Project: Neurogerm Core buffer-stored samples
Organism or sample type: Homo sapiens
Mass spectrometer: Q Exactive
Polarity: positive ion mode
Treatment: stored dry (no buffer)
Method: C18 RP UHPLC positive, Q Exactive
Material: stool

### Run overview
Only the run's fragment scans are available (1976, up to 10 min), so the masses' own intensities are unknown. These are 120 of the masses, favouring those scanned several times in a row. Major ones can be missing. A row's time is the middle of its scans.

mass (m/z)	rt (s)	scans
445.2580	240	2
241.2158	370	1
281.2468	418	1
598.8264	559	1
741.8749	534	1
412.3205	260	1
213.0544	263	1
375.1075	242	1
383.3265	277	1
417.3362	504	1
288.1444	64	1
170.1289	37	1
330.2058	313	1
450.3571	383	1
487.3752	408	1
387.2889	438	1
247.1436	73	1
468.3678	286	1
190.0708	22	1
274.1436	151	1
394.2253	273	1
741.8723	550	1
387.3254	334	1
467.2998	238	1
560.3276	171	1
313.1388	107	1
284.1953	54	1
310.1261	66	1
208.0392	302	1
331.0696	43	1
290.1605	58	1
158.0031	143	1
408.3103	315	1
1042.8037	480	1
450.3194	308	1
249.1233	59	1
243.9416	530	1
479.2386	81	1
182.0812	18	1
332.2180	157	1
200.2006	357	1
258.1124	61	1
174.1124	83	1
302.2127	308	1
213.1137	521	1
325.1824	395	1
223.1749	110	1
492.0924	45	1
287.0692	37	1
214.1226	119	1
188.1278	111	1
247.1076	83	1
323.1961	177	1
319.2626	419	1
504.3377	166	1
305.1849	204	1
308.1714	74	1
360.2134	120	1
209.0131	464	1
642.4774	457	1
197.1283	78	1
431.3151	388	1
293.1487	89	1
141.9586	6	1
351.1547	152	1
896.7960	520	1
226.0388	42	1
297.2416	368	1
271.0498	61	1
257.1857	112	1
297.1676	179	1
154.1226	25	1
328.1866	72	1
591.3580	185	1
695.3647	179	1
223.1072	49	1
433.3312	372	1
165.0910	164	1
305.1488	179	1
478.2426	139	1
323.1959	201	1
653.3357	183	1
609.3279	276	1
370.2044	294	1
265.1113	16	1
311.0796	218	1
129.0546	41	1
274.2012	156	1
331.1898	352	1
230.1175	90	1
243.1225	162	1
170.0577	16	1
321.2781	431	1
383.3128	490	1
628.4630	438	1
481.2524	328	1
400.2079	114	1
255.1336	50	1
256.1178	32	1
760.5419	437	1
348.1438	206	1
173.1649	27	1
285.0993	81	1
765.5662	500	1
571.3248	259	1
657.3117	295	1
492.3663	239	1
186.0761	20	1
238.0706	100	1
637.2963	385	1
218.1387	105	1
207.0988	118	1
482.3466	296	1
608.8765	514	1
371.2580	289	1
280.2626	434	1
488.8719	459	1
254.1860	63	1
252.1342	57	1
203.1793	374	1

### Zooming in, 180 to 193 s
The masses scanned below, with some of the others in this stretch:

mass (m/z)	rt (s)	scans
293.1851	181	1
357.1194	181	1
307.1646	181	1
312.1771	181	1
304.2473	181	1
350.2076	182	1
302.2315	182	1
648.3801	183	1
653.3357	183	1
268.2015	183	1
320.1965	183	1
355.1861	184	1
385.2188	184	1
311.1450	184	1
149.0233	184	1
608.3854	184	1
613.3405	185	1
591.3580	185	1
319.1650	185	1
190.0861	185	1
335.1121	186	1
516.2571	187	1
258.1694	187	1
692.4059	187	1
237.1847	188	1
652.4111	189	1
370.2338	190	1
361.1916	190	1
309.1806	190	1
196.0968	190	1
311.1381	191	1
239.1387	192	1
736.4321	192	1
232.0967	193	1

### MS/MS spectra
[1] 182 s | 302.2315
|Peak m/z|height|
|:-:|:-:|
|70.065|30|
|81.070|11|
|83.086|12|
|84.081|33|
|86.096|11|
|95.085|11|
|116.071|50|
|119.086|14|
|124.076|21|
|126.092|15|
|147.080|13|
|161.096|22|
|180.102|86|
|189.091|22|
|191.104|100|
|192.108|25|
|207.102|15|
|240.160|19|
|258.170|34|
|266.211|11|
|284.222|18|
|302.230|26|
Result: Ion formula probably C16H32NO4+. The call may need more than this one scan. Confidence 0.58.
Assigned peaks:
m/z 70.065 C4H8N+
m/z 81.070 C6H9+
m/z 83.086 C6H11+
m/z 84.081 C5H10N+
m/z 86.096 C5H12N+
m/z 95.085 C7H11+
m/z 116.071 C5H10NO2+
m/z 119.086 C9H11+
m/z 124.076 C7H10NO+
m/z 126.092 C7H12NO+
m/z 147.080 C10H11O+
m/z 161.096 C11H13O+
m/z 240.160 C13H22NO3+
m/z 258.170 C13H24NO4+ (C3H8 lost)
m/z 266.211 C16H28NO2+ (2 H2O lost)
m/z 284.222 C16H30NO3+ (H2O lost)
m/z 302.230 precursor

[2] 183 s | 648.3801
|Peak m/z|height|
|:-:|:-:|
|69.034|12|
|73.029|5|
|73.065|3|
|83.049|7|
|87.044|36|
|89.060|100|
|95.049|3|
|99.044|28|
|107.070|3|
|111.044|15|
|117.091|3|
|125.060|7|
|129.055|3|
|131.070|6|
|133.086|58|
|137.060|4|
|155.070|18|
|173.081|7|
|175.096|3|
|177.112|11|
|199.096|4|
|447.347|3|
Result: C28H58NO15+; most likely C28H54O15 as [M+NH4]+. No structure assigned. Confidence 0.97.
Candidates for C28H54O15 [M+NH4]+, with the chance of each:
OCCOCCOCCOCCOCCOCCOC1COC2C(OCCOCCOCCOCCOCCO)COC12 (in silico) 0.14
other 0.86
Assigned peaks:
m/z 69.034 C4H5O+
m/z 73.029 C3H5O2+
m/z 83.049 C5H7O+
m/z 87.044 C4H7O2+
m/z 89.060 C4H9O2+
m/z 99.044 C5H7O2+
m/z 111.044 C6H7O2+
m/z 125.060 C7H9O2+
m/z 131.070 C6H11O3+
m/z 133.086 C6H13O3+
m/z 137.060 C8H9O2+
m/z 155.070 C8H11O3+
m/z 173.081 C8H13O4+
m/z 177.112 C8H17O4+

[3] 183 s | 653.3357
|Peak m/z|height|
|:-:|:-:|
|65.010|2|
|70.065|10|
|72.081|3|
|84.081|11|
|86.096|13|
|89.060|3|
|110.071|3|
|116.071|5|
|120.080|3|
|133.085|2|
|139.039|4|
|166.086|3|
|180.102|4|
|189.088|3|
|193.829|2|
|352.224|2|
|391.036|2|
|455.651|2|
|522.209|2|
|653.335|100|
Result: Comes out with scan 2, and the two masses fit one molecule, C28H54O15, as [M+NH4]+ there and [M+Na]+ here. Going by this scan only: Low-mass fragments fit 120.080 C8H10N+, 116.071 C5H10NO2+, 110.071 C5H8N3+, 89.060 C4H9O2+, 86.096 C5H12N+, 84.081 C5H10N+, 72.081 C4H10N+, 70.065 C4H8N+.

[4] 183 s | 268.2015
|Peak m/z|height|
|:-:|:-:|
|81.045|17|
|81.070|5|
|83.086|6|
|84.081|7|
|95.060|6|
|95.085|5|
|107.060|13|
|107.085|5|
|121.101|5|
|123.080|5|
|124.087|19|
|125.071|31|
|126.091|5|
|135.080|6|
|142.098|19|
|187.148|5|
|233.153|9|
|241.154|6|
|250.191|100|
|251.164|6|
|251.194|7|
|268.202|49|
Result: [M+H]+ of C14H25N3O2; best candidate, uncertain: CCCCCCCC(=O)NC(CO)Cc1cnc[nH]1. Confidence 0.58.
Candidates for C14H25N3O2 [M+H]+, with the chance of each:
CCCCCCCC(=O)NC(CO)Cc1cnc[nH]1 0.58
other 0.42
Assigned peaks:
m/z 81.045 C4H5N2+
m/z 81.070 C6H9+
m/z 83.086 C6H11+
m/z 84.081 C5H10N+
m/z 95.060 C5H7N2+
m/z 95.085 C7H11+
m/z 107.060 C6H7N2+
m/z 107.085 C8H11+
m/z 121.101 C9H13+
m/z 123.080 C8H11O+
m/z 124.087 C6H10N3+
m/z 125.071 C6H9N2O+
m/z 135.080 C9H11O+
m/z 142.098 C6H12N3O+
m/z 250.191 C14H24N3O+ (H2O lost)
m/z 268.202 precursor

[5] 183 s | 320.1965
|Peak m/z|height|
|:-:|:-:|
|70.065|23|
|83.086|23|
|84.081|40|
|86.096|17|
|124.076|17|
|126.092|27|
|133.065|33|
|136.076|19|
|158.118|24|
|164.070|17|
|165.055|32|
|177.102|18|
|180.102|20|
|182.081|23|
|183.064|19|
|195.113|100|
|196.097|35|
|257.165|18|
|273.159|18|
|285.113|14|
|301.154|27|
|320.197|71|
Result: Formula only (level 4): C17H25N3O3, [M+H]+.
Assigned peaks:
m/z 70.065 C4H8N+
m/z 83.086 C6H11+
m/z 84.081 C5H10N+
m/z 86.096 C5H12N+
m/z 124.076 C7H10NO+
m/z 126.092 C7H12NO+
m/z 133.065 C9H9O+
m/z 136.076 C8H10NO+
m/z 158.118 C8H16NO2+
m/z 164.070 C9H10NO2+
m/z 165.055 C9H9O3+
m/z 177.102 C10H13N2O+
m/z 180.102 C10H14NO2+
m/z 182.081 C9H12NO3+
m/z 183.064 C7H9N3O3+•
m/z 195.113 C10H15N2O2+
m/z 196.097 C10H14NO3+
m/z 257.165 C16H21N2O+ (CH5NO2 lost)
m/z 273.159 C16H21N2O2+ (CH5NO lost)
m/z 320.197 precursor

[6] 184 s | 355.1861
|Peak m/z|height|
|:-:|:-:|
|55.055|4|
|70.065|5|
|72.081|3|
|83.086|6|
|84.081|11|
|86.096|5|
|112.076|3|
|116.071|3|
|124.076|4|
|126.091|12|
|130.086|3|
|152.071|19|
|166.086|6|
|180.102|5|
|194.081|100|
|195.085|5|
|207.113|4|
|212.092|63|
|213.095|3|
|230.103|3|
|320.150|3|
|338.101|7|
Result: C17H27N2O6+; most likely C17H26N2O6 as [M+H]+. No structure assigned. A better scan would help confirm this. Confidence 0.77.
Assigned peaks:
m/z 70.065 C4H8N+
m/z 83.086 C6H11+
m/z 84.081 C5H10N+
m/z 86.096 C5H12N+
m/z 126.091 C7H12NO+
m/z 152.071 C8H10NO2+
m/z 166.086 C9H12NO2+
m/z 180.102 C10H14NO2+
m/z 194.081 C10H12NO3+
m/z 207.113 C11H15N2O2+
m/z 212.092 C10H14NO4+

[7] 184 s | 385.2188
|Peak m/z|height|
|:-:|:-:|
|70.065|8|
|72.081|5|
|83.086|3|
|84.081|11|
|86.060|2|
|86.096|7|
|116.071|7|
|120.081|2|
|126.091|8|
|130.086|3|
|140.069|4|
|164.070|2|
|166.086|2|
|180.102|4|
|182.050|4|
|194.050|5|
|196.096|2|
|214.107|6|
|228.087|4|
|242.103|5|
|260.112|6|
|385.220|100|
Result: Low-mass fragments fit 130.086 C6H12NO2+, 126.091 C7H12NO+, 120.081 C8H10N+, 116.071 C5H10NO2+, 86.096 C5H12N+, 86.060 C4H8NO+, 84.081 C5H10N+, 83.086 C6H11+, 72.081 C4H10N+, 70.065 C4H8N+.

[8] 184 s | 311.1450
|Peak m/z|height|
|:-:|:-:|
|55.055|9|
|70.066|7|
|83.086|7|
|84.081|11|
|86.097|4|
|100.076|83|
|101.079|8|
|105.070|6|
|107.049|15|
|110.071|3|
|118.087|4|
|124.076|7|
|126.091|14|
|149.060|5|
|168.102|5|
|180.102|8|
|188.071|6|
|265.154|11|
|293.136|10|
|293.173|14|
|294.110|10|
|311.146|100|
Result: Precursor loses H2O to 293.136. Ranked ion formulas (unconfirmed): C11H23N2O8+, score 0.55. The first would be C11H22N2O8 as [M+H]+. Assuming C11H23N2O8+: fragments: 293.136 C11H21N2O7+, 180.102 C10H14NO2+, 168.102 C9H14NO2+, 149.060 C9H9O2+, 126.091 C7H12NO+, 124.076 C7H10NO+, 118.087 C5H12NO2+, 107.049 C7H7O+, 105.070 C8H9+, 100.076 C5H10NO+, 86.097 C5H12N+, 84.081 C5H10N+, 83.086 C6H11+, 70.066 C4H8N+, 55.055 C4H7+.

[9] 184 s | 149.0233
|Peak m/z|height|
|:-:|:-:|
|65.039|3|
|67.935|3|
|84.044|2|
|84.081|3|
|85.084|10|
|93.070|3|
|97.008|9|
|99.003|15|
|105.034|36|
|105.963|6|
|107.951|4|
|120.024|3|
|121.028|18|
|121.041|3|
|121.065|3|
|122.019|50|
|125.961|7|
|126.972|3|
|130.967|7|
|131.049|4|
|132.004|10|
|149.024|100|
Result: Ion formula probably C8H5O3+. May be an in-source fragment.

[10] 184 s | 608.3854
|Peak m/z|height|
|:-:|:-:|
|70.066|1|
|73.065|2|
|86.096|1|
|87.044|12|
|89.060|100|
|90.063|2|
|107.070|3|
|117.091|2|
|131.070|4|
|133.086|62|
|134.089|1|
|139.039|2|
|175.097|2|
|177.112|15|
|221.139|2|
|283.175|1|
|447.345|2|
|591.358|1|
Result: Formula C26H54O14, ion [M+NH4]+. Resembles HO-PEG13-OH (OCCOCCOCCOCCOCCOCCOCCOCCOCCOCCOCCOCCOCCO) but not peak for peak; possibly an isomer.
Assigned peaks:
m/z 73.065 C4H9O+
m/z 87.044 C4H7O2+
m/z 89.060 C4H9O2+
m/z 117.091 C6H13O2+
m/z 133.086 C6H13O3+
m/z 177.112 C8H17O4+
m/z 221.139 C10H21O5+

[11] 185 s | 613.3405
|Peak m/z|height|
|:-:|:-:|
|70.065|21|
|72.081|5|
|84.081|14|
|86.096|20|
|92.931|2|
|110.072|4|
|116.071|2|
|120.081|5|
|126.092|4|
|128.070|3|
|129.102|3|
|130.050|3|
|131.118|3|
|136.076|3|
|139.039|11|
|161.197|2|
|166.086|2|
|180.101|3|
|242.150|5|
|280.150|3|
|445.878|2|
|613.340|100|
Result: Elutes with scan 10, and together they fit one molecule, C26H54O14, as [M+NH4]+ there and [M+Na]+ here. Going by this scan only: Low-mass fragments fit 136.076 C8H10NO+, 130.050 C5H8NO3+, 126.092 C7H12NO+, 120.081 C8H10N+, 116.071 C5H10NO2+, 86.096 C5H12N+, 84.081 C5H10N+, 72.081 C4H10N+, 70.065 C4H8N+.

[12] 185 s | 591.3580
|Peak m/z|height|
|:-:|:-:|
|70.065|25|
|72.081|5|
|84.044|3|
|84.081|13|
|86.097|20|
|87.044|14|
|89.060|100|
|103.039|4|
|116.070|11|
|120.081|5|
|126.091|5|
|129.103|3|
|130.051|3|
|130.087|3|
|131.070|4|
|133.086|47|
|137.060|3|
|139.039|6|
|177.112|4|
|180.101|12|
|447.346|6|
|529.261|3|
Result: Comes out with scan 10, and the two masses fit one molecule, C26H54O14, as [M+NH4]+ there and [M+H]+ here. Without that clue: Low-mass fragments fit 139.039 C7H7O3+, 133.086 C6H13O3+, 116.070 C5H10NO2+, 89.060 C4H9O2+, 87.044 C4H7O2+, 86.097 C5H12N+, 84.081 C5H10N+, 70.065 C4H8N+.

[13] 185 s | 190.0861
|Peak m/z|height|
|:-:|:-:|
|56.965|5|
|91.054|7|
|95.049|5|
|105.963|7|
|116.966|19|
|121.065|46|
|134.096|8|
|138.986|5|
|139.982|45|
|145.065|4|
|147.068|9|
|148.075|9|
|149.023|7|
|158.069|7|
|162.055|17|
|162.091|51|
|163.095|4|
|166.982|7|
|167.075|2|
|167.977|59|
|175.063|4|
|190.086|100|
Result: Ion formula probably C11H12NO2+. A better scan would help confirm this.

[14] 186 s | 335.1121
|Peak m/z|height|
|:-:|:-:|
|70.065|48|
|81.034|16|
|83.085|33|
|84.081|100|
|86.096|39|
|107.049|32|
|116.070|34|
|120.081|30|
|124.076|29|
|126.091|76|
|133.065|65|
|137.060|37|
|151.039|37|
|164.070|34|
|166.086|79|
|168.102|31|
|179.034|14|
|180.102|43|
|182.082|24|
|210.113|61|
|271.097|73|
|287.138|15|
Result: Precursor loses CH2O2 + H2O to 271.097. Low-mass fragments fit 126.091 C7H12NO+, 124.076 C7H10NO+, 120.081 C8H10N+, 116.070 C5H10NO2+, 107.049 C7H7O+, 86.096 C5H12N+, 84.081 C5H10N+, 83.085 C6H11+, 81.034 C5H5O+, 70.065 C4H8N+. Ranked ion formulas (unconfirmed): C9H25N2O7P2+, score 0.10.

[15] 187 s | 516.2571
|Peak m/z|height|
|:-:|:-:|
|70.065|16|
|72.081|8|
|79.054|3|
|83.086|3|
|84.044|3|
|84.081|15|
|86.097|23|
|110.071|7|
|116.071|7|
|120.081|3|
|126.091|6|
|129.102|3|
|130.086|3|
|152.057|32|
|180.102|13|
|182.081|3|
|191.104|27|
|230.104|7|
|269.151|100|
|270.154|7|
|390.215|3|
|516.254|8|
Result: Low-mass fragments fit 126.091 C7H12NO+, 116.071 C5H10NO2+, 86.097 C5H12N+, 84.081 C5H10N+, 72.081 C4H10N+, 70.065 C4H8N+.

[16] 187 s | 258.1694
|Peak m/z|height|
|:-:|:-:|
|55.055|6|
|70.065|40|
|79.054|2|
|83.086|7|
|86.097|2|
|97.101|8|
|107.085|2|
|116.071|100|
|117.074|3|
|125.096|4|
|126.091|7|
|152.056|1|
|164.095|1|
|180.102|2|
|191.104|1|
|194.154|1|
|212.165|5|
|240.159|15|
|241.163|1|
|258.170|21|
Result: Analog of 3-hydroxynonanoyl proline (CCCCCCC(O)CC(=O)N1CCCC1C(=O)O); mass difference -14.0157, -CH2. That gives C13H23NO4 ([M+H]+). Probably one CH2 fewer (demethylated form or lower homolog); the site is not known. The link is tentative.
Assigned peaks:
m/z 55.055 C4H7+
m/z 70.065 C4H8N+
m/z 79.054 C6H7+
m/z 83.086 C6H11+
m/z 97.101 C7H13+
m/z 107.085 C8H11+
m/z 116.071 C5H10NO2+
m/z 125.096 C8H13O+
m/z 194.154 C12H20NO+ (CH2O2 + H2O lost)
m/z 212.165 C12H22NO2+ (CH2O2 lost)
m/z 240.159 C13H22NO3+ (H2O lost)
m/z 258.170 precursor

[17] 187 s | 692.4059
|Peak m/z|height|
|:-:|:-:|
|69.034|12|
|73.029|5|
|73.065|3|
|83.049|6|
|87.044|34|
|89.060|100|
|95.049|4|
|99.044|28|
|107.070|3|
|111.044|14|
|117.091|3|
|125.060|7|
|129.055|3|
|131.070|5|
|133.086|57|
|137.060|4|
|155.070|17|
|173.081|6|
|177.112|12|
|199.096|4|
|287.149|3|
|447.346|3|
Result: C30H62NO16+; most likely C30H58O16 as [M+NH4]+. No structure assigned. Confidence 0.97.
Assigned peaks:
m/z 69.034 C4H5O+
m/z 73.029 C3H5O2+
m/z 83.049 C5H7O+
m/z 87.044 C4H7O2+
m/z 89.060 C4H9O2+
m/z 99.044 C5H7O2+
m/z 111.044 C6H7O2+
m/z 125.060 C7H9O2+
m/z 131.070 C6H11O3+
m/z 133.086 C6H13O3+
m/z 155.070 C8H11O3+
m/z 173.081 C8H13O4+
m/z 177.112 C8H17O4+

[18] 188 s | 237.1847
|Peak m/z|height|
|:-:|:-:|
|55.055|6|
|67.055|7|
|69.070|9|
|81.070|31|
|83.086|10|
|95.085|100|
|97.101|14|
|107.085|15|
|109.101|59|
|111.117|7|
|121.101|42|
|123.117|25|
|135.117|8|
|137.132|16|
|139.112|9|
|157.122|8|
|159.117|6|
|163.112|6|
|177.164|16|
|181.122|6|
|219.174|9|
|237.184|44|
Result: The ion is C15H25O2+. Confidence 1.00.
Assigned peaks:
m/z 55.055 C4H7+
m/z 67.055 C5H7+
m/z 69.070 C5H9+
m/z 81.070 C6H9+
m/z 83.086 C6H11+
m/z 95.085 C7H11+
m/z 97.101 C7H13+
m/z 107.085 C8H11+
m/z 109.101 C8H13+
m/z 111.117 C8H15+
m/z 121.101 C9H13+
m/z 123.117 C9H15+
m/z 135.117 C10H15+
m/z 137.132 C10H17+
m/z 139.112 C9H15O+ (C6H10O lost)
m/z 157.122 C9H17O2+ (C6H8 lost)
m/z 159.117 C12H15+
m/z 163.112 C11H15O+ (C4H10O lost)
m/z 177.164 C13H21+ (C2H4O2 lost)
m/z 181.122 C11H17O2+ (C4H8 lost)
m/z 219.174 C15H23O+ (H2O lost)
m/z 237.184 precursor

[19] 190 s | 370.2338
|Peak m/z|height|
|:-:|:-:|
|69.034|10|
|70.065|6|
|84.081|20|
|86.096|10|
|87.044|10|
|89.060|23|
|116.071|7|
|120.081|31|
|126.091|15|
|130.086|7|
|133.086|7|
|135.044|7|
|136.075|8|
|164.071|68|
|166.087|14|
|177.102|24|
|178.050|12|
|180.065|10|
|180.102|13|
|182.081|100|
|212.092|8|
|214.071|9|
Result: Ion formula probably C18H32N3O5+. This ion alone may not settle the call. Confidence 0.70.
Assigned peaks:
m/z 69.034 C4H5O+
m/z 70.065 C4H8N+
m/z 84.081 C5H10N+
m/z 86.096 C5H12N+
m/z 87.044 C4H7O2+
m/z 116.071 C5H10NO2+
m/z 120.081 C8H10N+
m/z 126.091 C7H12NO+
m/z 130.086 C6H12NO2+
m/z 135.044 C8H7O2+
m/z 136.075 C8H10NO+
m/z 164.071 C9H10NO2+
m/z 166.087 C9H12NO2+
m/z 177.102 C10H13N2O+
m/z 178.050 C9H8NO3+
m/z 180.065 C9H10NO3+
m/z 180.102 C10H14NO2+
m/z 182.081 C9H12NO3+
m/z 212.092 C10H14NO4+
m/z 214.071 C9H12NO5+

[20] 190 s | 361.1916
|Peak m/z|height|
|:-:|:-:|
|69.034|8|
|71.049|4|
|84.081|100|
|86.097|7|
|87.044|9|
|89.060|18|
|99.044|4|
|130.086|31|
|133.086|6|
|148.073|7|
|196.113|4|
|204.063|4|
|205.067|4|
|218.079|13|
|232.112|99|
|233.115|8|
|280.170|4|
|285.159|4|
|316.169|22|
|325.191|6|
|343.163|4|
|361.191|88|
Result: Precursor loses CH3NO to 316.169. Low-mass fragments fit 130.086 C6H12NO2+, 89.060 C4H9O2+, 87.044 C4H7O2+, 86.097 C5H12N+, 84.081 C5H10N+, 69.034 C4H5O+. Ranked ion formulas (unconfirmed): C23H25N2O2+, score 0.13.

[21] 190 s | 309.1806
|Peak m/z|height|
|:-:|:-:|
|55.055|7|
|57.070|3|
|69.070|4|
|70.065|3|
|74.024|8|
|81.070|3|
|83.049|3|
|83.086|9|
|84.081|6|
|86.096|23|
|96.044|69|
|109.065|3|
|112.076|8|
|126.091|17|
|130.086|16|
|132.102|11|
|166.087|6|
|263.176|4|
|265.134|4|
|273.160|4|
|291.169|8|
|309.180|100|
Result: The ion is C16H25N2O4+. Confidence 0.97.
Assigned peaks:
m/z 55.055 C4H7+
m/z 57.070 C4H9+
m/z 69.070 C5H9+
m/z 70.065 C4H8N+
m/z 74.024 C2H4NO2+
m/z 81.070 C6H9+
m/z 83.049 C5H7O+
m/z 83.086 C6H11+
m/z 84.081 C5H10N+
m/z 86.096 C5H12N+
m/z 96.044 C5H6NO+
m/z 109.065 C7H9O+
m/z 112.076 C6H10NO+
m/z 126.091 C7H12NO+
m/z 130.086 C6H12NO2+
m/z 132.102 C6H14NO2+
m/z 166.087 C9H12NO2+
m/z 263.176 C15H23N2O2+ (CH2O2 lost)
m/z 273.160 C16H21N2O2+ (2 H2O lost)
m/z 291.169 C16H23N2O3+ (H2O lost)
m/z 309.180 precursor

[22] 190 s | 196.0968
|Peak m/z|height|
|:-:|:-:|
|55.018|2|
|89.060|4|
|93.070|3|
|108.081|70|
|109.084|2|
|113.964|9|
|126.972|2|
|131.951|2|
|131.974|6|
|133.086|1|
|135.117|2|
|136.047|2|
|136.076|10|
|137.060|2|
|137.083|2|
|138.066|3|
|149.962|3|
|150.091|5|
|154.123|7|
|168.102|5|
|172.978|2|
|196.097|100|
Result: C10H14NO3+; most likely C10H13NO3 as [M+H]+. No structure assigned. Confidence 0.83.
Candidates for C10H13NO3 [M+H]+, with the chance of each:
3-(5-formyl-2,4-dimethyl-1H-pyrrol-3-yl)propanoic acid, Cc1[nH]c(C=O)c(C)c1CCC(=O)O 0.50
methyl 3-(2-formyl-4-methyl-1H-pyrrol-3-yl)propanoate, COC(=O)CCc1c(C)c[nH]c1C=O 0.07
3-(4-ethyl-5-formyl-1H-pyrrol-3-yl)propanoic acid, CCc1c(CCC(=O)O)c[nH]c1C=O 0.06
other 0.37
Assigned peaks:
m/z 89.060 C4H9O2+
m/z 93.070 C7H9+
m/z 108.081 C7H10N+ (C3H4O3 lost)
m/z 136.076 C8H10NO+ (C2H4O2 lost)
m/z 150.091 C9H12NO+ (CH2O2 lost)
m/z 168.102 C9H14NO2+ (CO lost)
m/z 196.097 precursor

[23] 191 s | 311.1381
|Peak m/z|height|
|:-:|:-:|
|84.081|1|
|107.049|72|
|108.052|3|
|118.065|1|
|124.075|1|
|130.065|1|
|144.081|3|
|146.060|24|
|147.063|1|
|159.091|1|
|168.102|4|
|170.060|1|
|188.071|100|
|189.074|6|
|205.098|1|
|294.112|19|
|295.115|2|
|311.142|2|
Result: Level 3: C18H18N2O3 | [M+H]+ | O=C(O)C(Cc1c[nH]c2ccccc12)NCc1ccccc1O or isomer.
Assigned peaks:
m/z 107.049 C7H7O+
m/z 118.065 C8H8N+
m/z 130.065 C9H8N+
m/z 144.081 C10H10N+
m/z 146.060 C9H8NO+
m/z 159.091 C10H11N2+
m/z 170.060 C11H8NO+
m/z 188.071 C11H10NO2+
m/z 205.098 C11H13N2O2+
m/z 294.112 C18H16NO3+ (NH3 lost)
m/z 311.142 precursor

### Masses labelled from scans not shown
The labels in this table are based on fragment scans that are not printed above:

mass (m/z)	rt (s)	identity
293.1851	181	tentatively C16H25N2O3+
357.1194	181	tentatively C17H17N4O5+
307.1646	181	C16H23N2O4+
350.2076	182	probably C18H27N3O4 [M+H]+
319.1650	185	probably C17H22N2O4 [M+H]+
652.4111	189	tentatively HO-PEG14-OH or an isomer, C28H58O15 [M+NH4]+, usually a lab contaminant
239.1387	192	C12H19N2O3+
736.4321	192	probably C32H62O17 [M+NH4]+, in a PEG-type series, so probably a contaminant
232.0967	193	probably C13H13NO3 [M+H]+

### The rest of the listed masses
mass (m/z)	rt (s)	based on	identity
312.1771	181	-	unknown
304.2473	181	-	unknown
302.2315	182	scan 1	tentatively C16H32NO4+
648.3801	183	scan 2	probably C28H54O15 [M+NH4]+, in a PEG-type series, so probably a contaminant
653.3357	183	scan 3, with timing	probably [M+Na]+ of the molecule that gives 648.3801 (C28H54O15), in a PEG-type series, so probably a contaminant
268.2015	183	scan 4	tentatively CCCCCCCC(=O)NC(CO)Cc1cnc[nH]1, C14H25N3O2 [M+H]+
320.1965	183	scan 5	probably C17H25N3O3 [M+H]+
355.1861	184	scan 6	probably C17H26N2O6 [M+H]+
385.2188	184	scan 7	unknown
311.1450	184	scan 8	unknown
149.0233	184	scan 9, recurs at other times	tentatively C8H5O3+ (perhaps background, or a peak's tail)
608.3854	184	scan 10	tentatively HO-PEG13-OH or an isomer, C26H54O14 [M+NH4]+, usually a lab contaminant
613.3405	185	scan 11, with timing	probably [M+Na]+ of the molecule that gives 608.3854 (tentatively HO-PEG13-OH or an isomer), usually a lab contaminant
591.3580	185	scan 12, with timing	probably [M+H]+ of the molecule that gives 608.3854 (tentatively HO-PEG13-OH or an isomer), usually a lab contaminant
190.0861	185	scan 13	tentatively C11H12NO2+
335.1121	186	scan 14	unknown
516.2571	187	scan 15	unknown
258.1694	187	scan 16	probably C13H23NO4 [M+H]+
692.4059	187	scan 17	probably C30H58O16 [M+NH4]+, in a PEG-type series, so probably a contaminant
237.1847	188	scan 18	C15H25O2+
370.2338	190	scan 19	tentatively C18H32N3O5+
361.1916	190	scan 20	unknown
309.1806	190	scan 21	C16H25N2O4+
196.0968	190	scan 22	probably C10H13NO3 [M+H]+
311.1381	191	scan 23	tentatively O=C(O)C(Cc1c[nH]c2ccccc12)NCc1ccccc1O or an isomer, C18H18N2O3 [M+H]+

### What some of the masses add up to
- At 183 s, 2 masses probably come from one molecule, C28H54O15, in a PEG-type series, so probably a contaminant: 648.3801 [M+NH4]+ and 653.3357 [M+Na]+.
- At 184 s, 3 masses probably come from one molecule, tentatively HO-PEG13-OH or an isomer (C26H54O14), usually a lab contaminant: 608.3854 [M+NH4]+, 591.3580 [M+H]+ and 613.3405 [M+Na]+.